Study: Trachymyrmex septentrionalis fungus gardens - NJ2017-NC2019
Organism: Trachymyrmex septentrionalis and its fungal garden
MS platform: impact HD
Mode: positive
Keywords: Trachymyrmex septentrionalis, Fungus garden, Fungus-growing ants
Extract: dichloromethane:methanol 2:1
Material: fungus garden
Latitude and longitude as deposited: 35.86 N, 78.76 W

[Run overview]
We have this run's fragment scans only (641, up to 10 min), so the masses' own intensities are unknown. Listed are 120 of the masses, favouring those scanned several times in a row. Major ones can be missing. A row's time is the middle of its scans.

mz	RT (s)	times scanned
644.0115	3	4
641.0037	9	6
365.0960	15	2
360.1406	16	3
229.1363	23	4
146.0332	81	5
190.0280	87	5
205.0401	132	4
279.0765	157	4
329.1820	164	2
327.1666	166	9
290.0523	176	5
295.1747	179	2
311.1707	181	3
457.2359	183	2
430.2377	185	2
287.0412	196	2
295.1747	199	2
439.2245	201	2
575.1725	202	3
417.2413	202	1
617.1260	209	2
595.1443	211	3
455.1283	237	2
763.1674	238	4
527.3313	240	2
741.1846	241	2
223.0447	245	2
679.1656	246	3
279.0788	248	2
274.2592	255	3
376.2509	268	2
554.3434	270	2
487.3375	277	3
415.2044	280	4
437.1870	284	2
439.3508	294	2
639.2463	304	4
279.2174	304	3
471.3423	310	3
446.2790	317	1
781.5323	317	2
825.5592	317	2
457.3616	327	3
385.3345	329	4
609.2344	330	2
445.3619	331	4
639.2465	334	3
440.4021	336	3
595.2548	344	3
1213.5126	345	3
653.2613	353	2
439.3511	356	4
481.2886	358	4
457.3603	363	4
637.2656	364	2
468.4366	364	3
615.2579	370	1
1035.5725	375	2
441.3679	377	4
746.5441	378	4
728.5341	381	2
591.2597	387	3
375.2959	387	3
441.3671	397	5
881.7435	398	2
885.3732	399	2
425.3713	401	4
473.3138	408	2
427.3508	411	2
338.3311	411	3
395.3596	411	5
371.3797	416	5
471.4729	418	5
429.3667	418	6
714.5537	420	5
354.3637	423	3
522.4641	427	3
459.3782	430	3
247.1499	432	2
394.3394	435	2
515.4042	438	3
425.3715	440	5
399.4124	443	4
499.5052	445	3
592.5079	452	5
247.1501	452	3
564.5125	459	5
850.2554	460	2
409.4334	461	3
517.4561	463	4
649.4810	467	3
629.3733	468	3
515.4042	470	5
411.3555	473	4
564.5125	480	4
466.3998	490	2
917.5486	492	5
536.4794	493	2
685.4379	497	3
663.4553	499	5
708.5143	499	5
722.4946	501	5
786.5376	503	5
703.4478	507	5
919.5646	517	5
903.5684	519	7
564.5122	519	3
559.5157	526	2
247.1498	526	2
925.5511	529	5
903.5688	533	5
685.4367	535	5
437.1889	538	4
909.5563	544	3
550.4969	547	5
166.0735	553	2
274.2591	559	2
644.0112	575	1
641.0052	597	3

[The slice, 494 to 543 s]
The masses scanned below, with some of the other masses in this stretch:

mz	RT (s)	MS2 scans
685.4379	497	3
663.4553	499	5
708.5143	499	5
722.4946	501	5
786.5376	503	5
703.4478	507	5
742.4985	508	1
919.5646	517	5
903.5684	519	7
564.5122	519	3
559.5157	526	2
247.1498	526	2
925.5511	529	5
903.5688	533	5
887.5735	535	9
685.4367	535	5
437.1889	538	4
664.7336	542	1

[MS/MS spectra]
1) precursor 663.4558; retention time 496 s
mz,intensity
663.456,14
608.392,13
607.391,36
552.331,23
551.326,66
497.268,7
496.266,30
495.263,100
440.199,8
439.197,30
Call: The ion is C42H64O4P+. A better scan would help confirm this.

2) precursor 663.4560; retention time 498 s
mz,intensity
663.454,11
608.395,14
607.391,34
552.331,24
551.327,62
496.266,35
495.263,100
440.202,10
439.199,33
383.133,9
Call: Putatively Tris(2,4-di-tert-butylphenyl)phosphate (C42H63O4P, [M+H]+): c1cc(C(C)(C)C)cc(C(C)(C)C)c1OP(=O)(Oc1ccc(C(C)(C)C)cc1C(C)(C)C)Oc1ccc(C(C)(C)C)cc1C(C)(C)C. (Organic acids and derivatives / Organic phosphoric acids and derivatives).
Peaks:
- 551.327 C34H48O4P+
- 607.391 C38H56O4P+ loss of C4H8
- 663.454 C42H64O4P+ precursor

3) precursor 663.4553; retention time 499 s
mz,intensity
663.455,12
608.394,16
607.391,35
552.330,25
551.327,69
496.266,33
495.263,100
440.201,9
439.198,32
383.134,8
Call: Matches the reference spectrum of Tris(2,4-di-tert-butylphenyl)phosphate. Formula C42H63O4P, ion [M+H]+, structure CC(C)(C)c1ccc(OP(=O)(Oc2ccc(C(C)(C)C)cc2C(C)(C)C)Oc2ccc(C(C)(C)C)cc2C(C)(C)C)c(C(C)(C)C)c1. Compound class: Organic acids and derivatives > Organic phosphoric acids and derivatives.
Peaks:
- 551.327 C34H48O4P+
- 607.391 C38H56O4P+ loss of C4H8
- 663.455 C42H64O4P+ precursor

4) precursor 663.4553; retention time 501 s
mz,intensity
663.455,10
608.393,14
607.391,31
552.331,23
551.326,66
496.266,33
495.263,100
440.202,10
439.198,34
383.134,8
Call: The ion is C42H64O4P+. A better scan would help confirm this.

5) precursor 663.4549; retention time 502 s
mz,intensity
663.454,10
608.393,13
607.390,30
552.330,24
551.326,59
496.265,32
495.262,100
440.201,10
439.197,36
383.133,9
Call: The ion is C42H64O4P+. A better scan would help confirm this.

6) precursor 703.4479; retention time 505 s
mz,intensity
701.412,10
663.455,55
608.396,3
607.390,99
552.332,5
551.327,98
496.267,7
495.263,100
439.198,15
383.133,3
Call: Ion formula probably C42H65NaO5P+.
Peaks:
- 495.263 C28H41NaO4P+
- 551.327 C32H49NaO4P+
- 663.455 C42H64O4P+ loss of HNaO

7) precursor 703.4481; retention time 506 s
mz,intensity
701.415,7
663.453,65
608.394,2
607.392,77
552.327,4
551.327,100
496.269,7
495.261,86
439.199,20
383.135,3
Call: Ion formula probably C42H65NaO5P+.
Peaks:
- 607.392 C38H56O4P+ loss of C4H9NaO

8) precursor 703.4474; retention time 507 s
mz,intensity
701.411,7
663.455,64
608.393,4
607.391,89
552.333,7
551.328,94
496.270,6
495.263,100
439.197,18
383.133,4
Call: Ion formula probably C42H65NaO5P+.
Peaks:
- 495.263 C28H41NaO4P+
- 551.328 C34H48O4P+
- 607.391 C38H56O4P+ loss of C4H9NaO
- 663.455 C42H64O4P+ loss of HNaO

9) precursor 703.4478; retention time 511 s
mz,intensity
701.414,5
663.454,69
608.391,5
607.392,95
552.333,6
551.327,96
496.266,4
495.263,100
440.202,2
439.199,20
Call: Ion formula probably C42H65NaO5P+.
Peaks:
- 495.263 C28H41NaO4P+
- 607.392 C38H56O4P+ loss of C4H9NaO
- 663.454 C42H64O4P+ loss of HNaO

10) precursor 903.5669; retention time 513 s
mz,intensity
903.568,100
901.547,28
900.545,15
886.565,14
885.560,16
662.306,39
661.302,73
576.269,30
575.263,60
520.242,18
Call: Ion formula probably C55H75N4O7+. This spectrum alone may not be enough to confirm it.

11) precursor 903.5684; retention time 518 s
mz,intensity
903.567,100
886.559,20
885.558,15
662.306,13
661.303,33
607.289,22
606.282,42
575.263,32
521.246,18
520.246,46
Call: Ion formula probably C55H75N4O7+. This spectrum alone may not be enough to confirm it.
Peaks:
- 575.263 C32H37N3O7+•
- 606.282 C36H38N4O5+•
- 661.303 C39H41N4O6+
- 886.559 C55H74N4O6+•
- 903.567 C55H75N4O7+ precursor

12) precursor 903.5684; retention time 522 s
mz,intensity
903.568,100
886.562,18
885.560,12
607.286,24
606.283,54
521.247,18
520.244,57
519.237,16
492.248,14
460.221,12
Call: Ion formula probably C55H75N4O7+. This spectrum alone may not be enough to confirm it.
Peaks:
- 460.221 C24H32N2O7+•
- 492.248 C28H34N3O5+
- 520.244 C29H34N3O6+
- 886.562 C55H74N4O6+•
- 903.568 C55H75N4O7+ precursor

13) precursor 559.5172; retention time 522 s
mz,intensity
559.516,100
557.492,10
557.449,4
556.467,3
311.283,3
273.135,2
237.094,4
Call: Likely inorganic or metal-containing ion. A better scan would help confirm this.

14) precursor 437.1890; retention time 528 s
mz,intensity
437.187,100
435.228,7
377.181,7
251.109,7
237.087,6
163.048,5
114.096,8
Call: Ion formula probably C25H29N2O3S+. A better scan would help confirm this.

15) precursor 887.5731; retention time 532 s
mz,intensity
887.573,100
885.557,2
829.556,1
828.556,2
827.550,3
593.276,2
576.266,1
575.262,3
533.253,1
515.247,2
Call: Precursor loses C2H4O2 to 827.550.

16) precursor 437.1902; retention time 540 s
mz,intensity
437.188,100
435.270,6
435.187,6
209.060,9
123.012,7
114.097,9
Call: Ion formula probably C25H29N2O3S+. A better scan would help confirm this.

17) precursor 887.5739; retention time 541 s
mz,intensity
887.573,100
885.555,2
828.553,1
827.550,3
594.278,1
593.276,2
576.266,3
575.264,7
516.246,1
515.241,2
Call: Precursor loses C2H4O2 to 827.550.

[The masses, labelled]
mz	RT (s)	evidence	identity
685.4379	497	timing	probably [M+Na]+ of the molecule that gives 663.4553 (putatively Tris(2,4-di-tert-butylphenyl)phosphate), usually a lab contaminant
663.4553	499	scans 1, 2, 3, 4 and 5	putatively Tris(2,4-di-tert-butylphenyl)phosphate, C42H63O4P [M+H]+, usually a lab contaminant
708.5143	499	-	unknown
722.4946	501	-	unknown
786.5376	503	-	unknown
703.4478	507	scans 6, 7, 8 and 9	tentatively C42H65NaO5P+
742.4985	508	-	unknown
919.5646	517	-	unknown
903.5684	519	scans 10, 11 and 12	tentatively C55H75N4O7+
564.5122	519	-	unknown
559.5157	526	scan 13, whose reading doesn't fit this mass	unknown
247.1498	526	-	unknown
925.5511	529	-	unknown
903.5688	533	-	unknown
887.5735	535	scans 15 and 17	unknown
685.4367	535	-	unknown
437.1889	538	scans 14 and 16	tentatively C25H29N2O3S+
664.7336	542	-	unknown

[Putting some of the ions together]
- At 499 s, 2 masses probably come from one molecule, putatively Tris(2,4-di-tert-butylphenyl)phosphate (C42H63O4P), usually a lab contaminant: 663.4553 [M+H]+ and 685.4379 [M+Na]+.